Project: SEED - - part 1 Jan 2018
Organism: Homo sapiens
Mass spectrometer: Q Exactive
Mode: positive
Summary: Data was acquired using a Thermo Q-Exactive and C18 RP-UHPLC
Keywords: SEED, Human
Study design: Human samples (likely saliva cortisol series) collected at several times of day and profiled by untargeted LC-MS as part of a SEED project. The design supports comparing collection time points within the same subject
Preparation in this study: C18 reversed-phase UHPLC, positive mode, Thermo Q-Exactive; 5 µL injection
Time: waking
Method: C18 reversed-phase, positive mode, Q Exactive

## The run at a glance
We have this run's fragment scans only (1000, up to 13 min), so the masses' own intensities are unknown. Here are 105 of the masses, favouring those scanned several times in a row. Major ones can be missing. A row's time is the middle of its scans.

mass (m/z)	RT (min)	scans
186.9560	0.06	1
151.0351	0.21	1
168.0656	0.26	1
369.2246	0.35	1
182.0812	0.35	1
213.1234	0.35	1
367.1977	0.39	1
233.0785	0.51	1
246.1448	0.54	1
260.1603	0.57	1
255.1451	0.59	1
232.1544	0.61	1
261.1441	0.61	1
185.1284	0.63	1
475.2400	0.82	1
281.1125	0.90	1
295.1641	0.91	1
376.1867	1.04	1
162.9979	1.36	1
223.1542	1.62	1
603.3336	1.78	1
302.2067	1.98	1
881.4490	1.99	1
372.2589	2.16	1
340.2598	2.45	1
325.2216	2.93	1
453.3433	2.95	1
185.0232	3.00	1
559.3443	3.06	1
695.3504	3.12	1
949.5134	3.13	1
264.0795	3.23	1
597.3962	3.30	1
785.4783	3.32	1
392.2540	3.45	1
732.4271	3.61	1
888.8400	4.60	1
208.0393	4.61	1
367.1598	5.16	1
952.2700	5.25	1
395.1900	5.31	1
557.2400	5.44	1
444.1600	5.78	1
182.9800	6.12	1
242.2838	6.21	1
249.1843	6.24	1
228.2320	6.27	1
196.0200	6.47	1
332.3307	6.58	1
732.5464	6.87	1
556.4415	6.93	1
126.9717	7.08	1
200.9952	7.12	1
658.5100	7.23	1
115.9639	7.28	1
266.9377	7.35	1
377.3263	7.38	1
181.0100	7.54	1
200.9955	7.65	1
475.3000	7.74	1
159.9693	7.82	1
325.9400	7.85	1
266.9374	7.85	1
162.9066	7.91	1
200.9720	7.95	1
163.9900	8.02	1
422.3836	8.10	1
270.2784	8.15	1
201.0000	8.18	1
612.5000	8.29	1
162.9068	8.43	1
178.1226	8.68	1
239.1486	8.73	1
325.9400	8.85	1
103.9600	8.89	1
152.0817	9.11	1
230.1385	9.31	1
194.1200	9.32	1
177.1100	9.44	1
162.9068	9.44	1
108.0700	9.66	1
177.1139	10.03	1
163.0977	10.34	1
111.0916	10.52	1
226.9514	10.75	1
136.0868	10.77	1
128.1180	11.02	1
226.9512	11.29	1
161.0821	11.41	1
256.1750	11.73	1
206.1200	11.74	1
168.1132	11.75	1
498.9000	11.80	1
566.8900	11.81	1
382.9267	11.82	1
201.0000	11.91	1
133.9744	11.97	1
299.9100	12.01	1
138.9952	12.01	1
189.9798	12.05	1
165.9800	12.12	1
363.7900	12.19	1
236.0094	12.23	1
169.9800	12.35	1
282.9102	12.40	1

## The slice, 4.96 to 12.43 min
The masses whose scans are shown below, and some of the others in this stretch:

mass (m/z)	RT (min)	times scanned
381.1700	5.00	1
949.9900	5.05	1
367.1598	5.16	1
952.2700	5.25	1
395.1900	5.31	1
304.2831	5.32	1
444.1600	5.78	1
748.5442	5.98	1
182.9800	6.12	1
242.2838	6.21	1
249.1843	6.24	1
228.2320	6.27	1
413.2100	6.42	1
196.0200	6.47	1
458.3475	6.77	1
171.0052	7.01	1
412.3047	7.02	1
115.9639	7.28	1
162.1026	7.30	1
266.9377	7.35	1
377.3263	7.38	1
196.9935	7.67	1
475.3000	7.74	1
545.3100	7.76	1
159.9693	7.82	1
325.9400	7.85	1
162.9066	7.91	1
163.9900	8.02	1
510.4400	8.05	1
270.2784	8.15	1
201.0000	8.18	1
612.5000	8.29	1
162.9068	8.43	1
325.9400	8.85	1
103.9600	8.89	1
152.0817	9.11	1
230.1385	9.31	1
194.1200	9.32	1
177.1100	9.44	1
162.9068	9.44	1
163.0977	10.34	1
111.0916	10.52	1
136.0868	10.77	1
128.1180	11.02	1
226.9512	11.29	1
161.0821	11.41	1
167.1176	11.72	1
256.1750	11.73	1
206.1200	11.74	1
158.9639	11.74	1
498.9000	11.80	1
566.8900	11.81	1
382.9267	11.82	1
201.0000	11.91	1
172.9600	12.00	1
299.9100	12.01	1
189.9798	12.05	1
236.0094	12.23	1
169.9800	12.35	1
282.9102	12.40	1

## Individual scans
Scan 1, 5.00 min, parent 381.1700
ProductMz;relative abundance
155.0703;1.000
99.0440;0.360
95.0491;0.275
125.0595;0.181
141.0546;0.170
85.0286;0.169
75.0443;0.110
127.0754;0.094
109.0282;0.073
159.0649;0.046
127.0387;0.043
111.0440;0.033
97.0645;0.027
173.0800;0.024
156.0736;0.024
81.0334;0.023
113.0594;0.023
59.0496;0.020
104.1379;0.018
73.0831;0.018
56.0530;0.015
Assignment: Tentative formulas, best first: C23H25O5+ 0.83. The first would be C23H24O5 as [M+H]+. If C23H25O5+: fragments: 159.0649 C7H11O4+, 155.0703 C8H11O3+, 141.0546 C7H9O3+, 127.0754 C7H11O2+, 127.0387 C6H7O3+, 125.0595 C7H9O2+, 109.0282 C6H5O2+, 99.0440 C5H7O2+, 95.0491 C6H7O+, 85.0286 C4H5O2+, 75.0443 C3H7O2+.

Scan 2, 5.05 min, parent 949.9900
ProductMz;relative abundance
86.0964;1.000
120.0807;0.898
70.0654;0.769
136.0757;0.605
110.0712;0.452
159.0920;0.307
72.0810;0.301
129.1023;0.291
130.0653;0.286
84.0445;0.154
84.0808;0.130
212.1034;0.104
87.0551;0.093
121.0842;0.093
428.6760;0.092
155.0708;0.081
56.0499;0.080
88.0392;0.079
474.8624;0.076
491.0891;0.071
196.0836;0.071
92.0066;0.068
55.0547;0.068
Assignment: Low-mass fragments fit 159.0920 C10H11N2+, 155.0708 C8H11O3+, 130.0653 C9H8N+, 129.1023 C6H13N2O+, 120.0807 C8H10N+, 88.0392 C3H6NO2+, 87.0551 C3H7N2O+, 86.0964 C5H12N+, 84.0808 C5H10N+, 84.0445 C4H6NO+, 72.0810 C4H10N+, 70.0654 C4H8N+, 56.0499 C3H6N+, 55.0547 C4H7+. Possible markers: 159.0920 (tryptophan immonium), 130.0653 (indole methylene), 120.0807 (phenylalanine immonium).

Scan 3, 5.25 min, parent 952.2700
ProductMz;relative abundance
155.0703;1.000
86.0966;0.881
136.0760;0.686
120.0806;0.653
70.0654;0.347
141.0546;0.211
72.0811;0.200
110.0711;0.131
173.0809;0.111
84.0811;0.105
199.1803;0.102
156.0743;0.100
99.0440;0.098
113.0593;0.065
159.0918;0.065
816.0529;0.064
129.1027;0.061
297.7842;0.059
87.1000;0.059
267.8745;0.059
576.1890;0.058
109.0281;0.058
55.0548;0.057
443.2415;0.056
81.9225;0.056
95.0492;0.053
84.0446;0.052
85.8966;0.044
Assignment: Low-mass fragments fit 159.0918 C10H11N2+, 136.0760 C8H10NO+, 129.1027 C6H13N2O+, 120.0806 C8H10N+, 110.0711 C5H8N3+, 95.0492 C6H7O+, 86.0966 C5H12N+, 84.0811 C5H10N+, 84.0446 C4H6NO+, 72.0811 C4H10N+, 70.0654 C4H8N+, 55.0548 C4H7+. Possible markers: 136.0760 (tyrosine immonium), 120.0806 (phenylalanine immonium), 86.0966 (leucine or isoleucine immonium).

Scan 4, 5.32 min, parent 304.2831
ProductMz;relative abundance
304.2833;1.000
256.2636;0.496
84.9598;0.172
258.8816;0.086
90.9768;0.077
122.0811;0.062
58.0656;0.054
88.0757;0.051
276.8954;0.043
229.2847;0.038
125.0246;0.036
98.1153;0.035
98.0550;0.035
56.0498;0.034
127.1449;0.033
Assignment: Low-mass fragments fit 122.0811 C4H12NO3+, 88.0757 C4H10NO+, 58.0656 C3H8N+, 56.0498 C3H6N+.

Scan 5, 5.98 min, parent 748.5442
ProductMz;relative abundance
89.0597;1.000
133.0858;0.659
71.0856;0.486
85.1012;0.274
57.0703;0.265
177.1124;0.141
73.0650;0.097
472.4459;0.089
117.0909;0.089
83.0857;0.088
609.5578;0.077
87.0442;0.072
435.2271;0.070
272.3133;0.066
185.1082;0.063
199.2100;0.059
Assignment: [M+NH4]+ of C36H74O14; a weak lead is CCCCCCCCCCOCCOCCOCCOCCOCCOCCOCCOCCOCCOCCOCCOCCOCCO or something close to it. (p = 0.59). Class: Organooxygen compounds.
Annotated peaks:
- 177.1124: C8H17O4+
- 133.0858: C6H13O3+
- 117.0909: C6H13O2+
- 89.0597: C4H9O2+
- 87.0442: C4H7O2+
- 85.1012: C6H13+
- 83.0857: C6H11+
- 73.0650: C4H9O+
- 71.0856: C5H11+
- 57.0703: C4H9+

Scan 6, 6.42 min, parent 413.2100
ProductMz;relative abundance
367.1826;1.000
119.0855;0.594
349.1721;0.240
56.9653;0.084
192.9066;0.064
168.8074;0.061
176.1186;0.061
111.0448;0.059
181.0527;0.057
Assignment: Low-mass fragments fit 119.0855 C9H11+, 111.0448 C6H7O2+. Tentative formulas, best first: C20H33N2O5S+ 0.18.

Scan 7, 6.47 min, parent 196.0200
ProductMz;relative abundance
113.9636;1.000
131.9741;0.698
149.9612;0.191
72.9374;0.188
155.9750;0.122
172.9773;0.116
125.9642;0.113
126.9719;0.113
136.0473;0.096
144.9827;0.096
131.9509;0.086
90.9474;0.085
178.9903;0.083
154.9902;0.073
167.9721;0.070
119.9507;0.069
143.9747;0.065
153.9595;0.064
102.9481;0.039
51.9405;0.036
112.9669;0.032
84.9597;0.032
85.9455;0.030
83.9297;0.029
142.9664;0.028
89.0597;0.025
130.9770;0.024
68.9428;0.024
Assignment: Likely inorganic or metal-containing ion. (p = 0.80)

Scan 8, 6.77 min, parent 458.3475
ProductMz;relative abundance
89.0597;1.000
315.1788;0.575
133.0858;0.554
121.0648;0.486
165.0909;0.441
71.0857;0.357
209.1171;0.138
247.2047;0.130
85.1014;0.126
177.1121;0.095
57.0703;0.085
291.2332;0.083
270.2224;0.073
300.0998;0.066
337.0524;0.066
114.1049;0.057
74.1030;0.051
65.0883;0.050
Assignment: Likely formula C25H44O6 ([M+NH4]+, ion C25H48NO6+). (p = 0.96). Class: Benzene and substituted derivatives.
Ranked candidates for C25H44O6 [M+NH4]+:
- CCCCCCC(C)(C)c1ccc(OCCOCCOCCOCCOCCO)cc1 (28%)
- CCCCCCCCCc1ccc(OCCOCCOCCOCCOCCO)cc1 (14%)
- none of these (58%)
Annotated peaks:
- 315.1788: C16H27O6+
- 247.2047: C17H27O+
- 209.1171: C12H17O3+
- 165.0909: C10H13O2+
- 121.0648: C8H9O+
- 85.1014: C6H13+
- 71.0857: C5H11+
- 57.0703: C4H9+

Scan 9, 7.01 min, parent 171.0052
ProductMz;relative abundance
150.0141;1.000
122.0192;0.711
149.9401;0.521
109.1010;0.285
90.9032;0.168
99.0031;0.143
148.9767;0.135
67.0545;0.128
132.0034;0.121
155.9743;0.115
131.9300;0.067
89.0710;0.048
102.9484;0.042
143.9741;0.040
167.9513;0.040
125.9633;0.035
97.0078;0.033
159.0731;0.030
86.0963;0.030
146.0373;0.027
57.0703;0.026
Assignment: No confident match or formula.

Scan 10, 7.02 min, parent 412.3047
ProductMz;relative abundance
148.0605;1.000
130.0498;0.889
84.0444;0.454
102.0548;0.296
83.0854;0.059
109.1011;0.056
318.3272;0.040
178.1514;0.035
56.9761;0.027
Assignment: Tentatively the lipid FA 18:1 amide of glutamic acid (C23H41NO5, [M+H]+). (p = 0.52).
Annotated peaks:
- 148.0605: C5H10NO4+
- 130.0498: C5H8NO3+
- 109.1011: C8H13+
- 102.0548: C4H8NO2+
- 84.0444: C4H6NO+
- 83.0854: C6H11+

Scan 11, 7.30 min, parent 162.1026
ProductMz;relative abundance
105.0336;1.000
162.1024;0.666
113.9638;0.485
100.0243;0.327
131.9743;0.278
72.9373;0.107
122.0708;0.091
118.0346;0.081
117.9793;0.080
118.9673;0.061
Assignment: Best ion formula, uncertain: C9H12N3+. The call may need more than this one scan.

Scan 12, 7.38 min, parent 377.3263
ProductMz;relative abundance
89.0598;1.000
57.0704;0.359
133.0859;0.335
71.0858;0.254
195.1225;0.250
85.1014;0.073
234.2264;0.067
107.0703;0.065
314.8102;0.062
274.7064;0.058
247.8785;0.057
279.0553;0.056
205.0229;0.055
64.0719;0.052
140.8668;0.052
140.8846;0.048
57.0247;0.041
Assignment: [M+H]+ of C21H44O5; a weak lead is 2-[2-[2-(2-tridecoxyethoxy)ethoxy]ethoxy]ethanol, CCCCCCCCCCCCCOCCOCCOCCOCCO or something close to it. (p = 0.56). Class: Organooxygen compounds.
Annotated peaks:
- 195.1225: C8H19O5+
- 107.0703: C4H11O3+
- 85.1014: C6H13+
- 71.0858: C5H11+
- 57.0704: C4H9+

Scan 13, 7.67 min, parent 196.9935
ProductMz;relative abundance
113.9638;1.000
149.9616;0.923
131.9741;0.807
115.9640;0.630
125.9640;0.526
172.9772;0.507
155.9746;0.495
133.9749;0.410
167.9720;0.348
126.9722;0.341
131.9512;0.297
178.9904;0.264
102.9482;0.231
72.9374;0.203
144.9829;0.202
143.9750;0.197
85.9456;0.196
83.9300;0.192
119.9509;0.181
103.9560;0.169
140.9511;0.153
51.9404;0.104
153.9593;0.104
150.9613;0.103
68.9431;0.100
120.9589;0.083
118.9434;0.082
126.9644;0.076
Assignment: Likely inorganic or metal-containing ion. (p = 0.80)

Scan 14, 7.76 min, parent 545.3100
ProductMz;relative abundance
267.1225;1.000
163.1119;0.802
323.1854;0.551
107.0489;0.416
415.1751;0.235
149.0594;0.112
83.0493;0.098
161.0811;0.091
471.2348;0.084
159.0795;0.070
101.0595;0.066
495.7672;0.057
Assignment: [M+H]+ of C31H44O8, probably CC(C)(C)c1cc(CCC(=O)OCC(CO)(CO)COC(=O)CCc2ccc(O)c(C(C)(C)C)c2)ccc1O. (p = 0.72). Class: Benzene and substituted derivatives.
Ranked candidates for C31H44O8 [M+H]+:
- CC(C)(C)c1cc(CCC(=O)OCC(CO)(CO)COC(=O)CCc2ccc(O)c(C(C)(C)C)c2)ccc1O (72%)
- none of these (28%)
Annotated peaks:
- 415.1751: C23H27O7+
- 323.1854: C18H27O5+ from *CC(CO)(CO)COC(=O)CCc1ccc(O)c(C(C)(C)C)c1
- 267.1225: C14H19O5+
- 163.1119: C11H15O+ from *Cc1ccc(O)c(C(C)(C)C)c1
- 161.0811: C7H13O4+
- 159.0795: C11H11O+
- 149.0594: C9H9O2+
- 107.0489: C7H7O+ hydroxybenzyl
- 101.0595: C5H9O2+
- 83.0493: C5H7O+

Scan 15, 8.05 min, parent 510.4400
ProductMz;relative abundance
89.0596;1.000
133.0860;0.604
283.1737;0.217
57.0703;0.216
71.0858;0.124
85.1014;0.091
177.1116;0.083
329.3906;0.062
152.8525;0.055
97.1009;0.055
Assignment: [M+NH4]+ of C27H56O7; a weak lead is CCCCCCCCCCCCCCCOCCOCCOCCOCCOCCOCCO or something close to it. (p = 0.65). Class: Organooxygen compounds.
Annotated peaks:
- 283.1737: C12H27O7+
- 97.1009: C7H13+
- 85.1014: C6H13+
- 71.0858: C5H11+
- 57.0703: C4H9+

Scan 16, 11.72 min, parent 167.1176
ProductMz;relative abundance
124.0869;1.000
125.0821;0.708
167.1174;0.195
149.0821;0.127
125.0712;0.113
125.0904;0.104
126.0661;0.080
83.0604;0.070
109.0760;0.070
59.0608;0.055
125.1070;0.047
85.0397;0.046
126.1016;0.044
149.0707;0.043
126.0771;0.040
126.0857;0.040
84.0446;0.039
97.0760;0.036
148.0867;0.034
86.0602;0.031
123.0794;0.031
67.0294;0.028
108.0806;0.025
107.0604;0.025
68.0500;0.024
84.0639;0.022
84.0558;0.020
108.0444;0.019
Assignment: Best ion formula, uncertain: C9H15N2O+. The call may need more than this one scan.

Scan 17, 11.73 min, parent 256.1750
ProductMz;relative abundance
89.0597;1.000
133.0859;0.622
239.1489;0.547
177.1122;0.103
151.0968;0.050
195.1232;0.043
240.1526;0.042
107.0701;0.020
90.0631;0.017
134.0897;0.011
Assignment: Likely pentaethylene glycol, OCCOCCOCCOCCOCCO or a close isomer (C10H22O6, [M+NH4]+). (p = 0.75). Class: Organooxygen compounds.
Ranked candidates for C10H22O6 [M+NH4]+:
- pentaethylene glycol, OCCOCCOCCOCCOCCO (46%)
- none of these (54%)
Annotated peaks:
- 239.1489: C10H23O6+ (loss of NH3)
- 195.1232: C8H19O5+ (loss of C2H7NO)
- 177.1122: C8H17O4+
- 151.0968: C6H15O4+
- 133.0859: C6H13O3+
- 89.0597: C4H9O2+

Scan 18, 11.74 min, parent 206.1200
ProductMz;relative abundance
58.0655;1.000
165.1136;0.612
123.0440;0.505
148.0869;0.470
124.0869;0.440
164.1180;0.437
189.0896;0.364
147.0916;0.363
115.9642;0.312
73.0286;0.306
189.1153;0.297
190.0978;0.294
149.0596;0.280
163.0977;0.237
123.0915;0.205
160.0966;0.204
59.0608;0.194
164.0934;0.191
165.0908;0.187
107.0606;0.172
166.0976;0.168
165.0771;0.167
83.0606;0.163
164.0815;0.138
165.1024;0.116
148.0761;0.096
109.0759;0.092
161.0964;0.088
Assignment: Low-mass fragments fit 73.0286 C3H5O2+, 58.0655 C3H8N+.

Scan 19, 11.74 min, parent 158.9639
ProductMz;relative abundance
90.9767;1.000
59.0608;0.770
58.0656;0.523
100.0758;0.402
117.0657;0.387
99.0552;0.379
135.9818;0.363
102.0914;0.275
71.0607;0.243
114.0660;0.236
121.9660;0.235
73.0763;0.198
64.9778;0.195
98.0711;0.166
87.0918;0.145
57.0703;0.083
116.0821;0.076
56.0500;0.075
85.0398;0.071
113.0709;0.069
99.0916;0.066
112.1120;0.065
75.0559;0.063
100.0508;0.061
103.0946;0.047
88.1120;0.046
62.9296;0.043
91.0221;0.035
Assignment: Likely salt cluster ion. This scan alone may not settle the call. (p = 0.78)

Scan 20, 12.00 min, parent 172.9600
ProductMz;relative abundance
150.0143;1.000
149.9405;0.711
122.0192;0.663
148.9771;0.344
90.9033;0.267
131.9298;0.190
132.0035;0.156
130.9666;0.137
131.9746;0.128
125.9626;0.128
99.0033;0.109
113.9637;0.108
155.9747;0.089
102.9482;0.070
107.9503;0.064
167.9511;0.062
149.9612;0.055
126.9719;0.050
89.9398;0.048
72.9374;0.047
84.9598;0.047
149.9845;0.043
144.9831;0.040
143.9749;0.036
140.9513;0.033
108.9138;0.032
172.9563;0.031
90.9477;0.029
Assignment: Likely inorganic or metal-containing ion. (p = 0.80)

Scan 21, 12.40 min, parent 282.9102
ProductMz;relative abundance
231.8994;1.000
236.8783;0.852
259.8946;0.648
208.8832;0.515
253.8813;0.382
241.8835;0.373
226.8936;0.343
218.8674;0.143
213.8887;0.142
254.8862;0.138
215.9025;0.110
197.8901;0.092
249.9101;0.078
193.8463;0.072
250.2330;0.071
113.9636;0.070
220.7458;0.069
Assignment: Likely inorganic or metal-containing ion. (p = 0.80)

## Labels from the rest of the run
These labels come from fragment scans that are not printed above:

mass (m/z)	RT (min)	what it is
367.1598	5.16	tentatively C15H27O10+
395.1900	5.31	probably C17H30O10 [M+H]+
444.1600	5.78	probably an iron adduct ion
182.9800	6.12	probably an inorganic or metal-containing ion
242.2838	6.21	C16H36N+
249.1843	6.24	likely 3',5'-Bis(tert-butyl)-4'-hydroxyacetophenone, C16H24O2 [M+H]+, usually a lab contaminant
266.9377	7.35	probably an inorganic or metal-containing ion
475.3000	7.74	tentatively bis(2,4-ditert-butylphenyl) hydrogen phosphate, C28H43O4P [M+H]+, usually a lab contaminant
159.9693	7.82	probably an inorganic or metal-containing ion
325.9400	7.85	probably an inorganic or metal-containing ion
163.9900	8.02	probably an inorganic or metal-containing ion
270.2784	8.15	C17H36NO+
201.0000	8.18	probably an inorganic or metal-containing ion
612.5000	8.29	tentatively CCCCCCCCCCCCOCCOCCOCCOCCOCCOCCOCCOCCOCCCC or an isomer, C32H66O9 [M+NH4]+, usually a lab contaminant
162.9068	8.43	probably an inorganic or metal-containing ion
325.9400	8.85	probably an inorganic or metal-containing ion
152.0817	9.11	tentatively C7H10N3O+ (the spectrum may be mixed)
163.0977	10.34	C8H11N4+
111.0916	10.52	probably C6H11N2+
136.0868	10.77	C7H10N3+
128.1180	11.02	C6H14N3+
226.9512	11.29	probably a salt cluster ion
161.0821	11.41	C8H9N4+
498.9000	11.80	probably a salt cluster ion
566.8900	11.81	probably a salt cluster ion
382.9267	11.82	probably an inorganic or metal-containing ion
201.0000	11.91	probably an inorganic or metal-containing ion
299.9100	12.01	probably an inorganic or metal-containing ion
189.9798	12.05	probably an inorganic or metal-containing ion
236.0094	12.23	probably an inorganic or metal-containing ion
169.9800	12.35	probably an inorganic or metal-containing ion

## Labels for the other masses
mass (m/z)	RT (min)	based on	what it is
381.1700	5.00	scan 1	not assigned
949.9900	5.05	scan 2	not assigned
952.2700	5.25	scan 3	not assigned
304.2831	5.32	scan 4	not assigned
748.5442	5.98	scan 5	tentatively CCCCCCCCCCOCCOCCOCCOCCOCCOCCOCCOCCOCCOCCOCCOCCOCCO or an isomer, C36H74O14 [M+NH4]+, usually a lab contaminant
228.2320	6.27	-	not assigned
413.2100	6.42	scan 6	not assigned
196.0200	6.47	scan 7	probably an inorganic or metal-containing ion
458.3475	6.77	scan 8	probably C25H44O6 [M+NH4]+
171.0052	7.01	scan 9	not assigned
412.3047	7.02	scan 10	tentatively FA 18:1 amide of glutamic acid, C23H41NO5 [M+H]+
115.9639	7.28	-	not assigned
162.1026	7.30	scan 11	tentatively C9H12N3+
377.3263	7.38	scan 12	tentatively 2-[2-[2-(2-tridecoxyethoxy)ethoxy]ethoxy]ethanol or an isomer, C21H44O5 [M+H]+, usually a lab contaminant
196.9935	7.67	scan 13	probably an inorganic or metal-containing ion
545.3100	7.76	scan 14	likely CC(C)(C)c1cc(CCC(=O)OCC(CO)(CO)COC(=O)CCc2ccc(O)c(C(C)(C)C)c2)ccc1O, C31H44O8 [M+H]+, usually a lab contaminant
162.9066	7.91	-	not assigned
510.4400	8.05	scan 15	tentatively CCCCCCCCCCCCCCCOCCOCCOCCOCCOCCOCCO or an isomer, C27H56O7 [M+NH4]+, usually a lab contaminant
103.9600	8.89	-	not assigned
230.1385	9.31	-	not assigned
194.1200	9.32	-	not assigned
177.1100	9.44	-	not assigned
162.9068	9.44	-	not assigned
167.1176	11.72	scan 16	tentatively C9H15N2O+
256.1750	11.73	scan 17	likely pentaethylene glycol or an isomer, C10H22O6 [M+NH4]+, usually a lab contaminant
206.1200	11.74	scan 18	not assigned
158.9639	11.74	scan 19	probably a salt cluster ion
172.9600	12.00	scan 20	probably an inorganic or metal-containing ion
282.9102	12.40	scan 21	probably an inorganic or metal-containing ion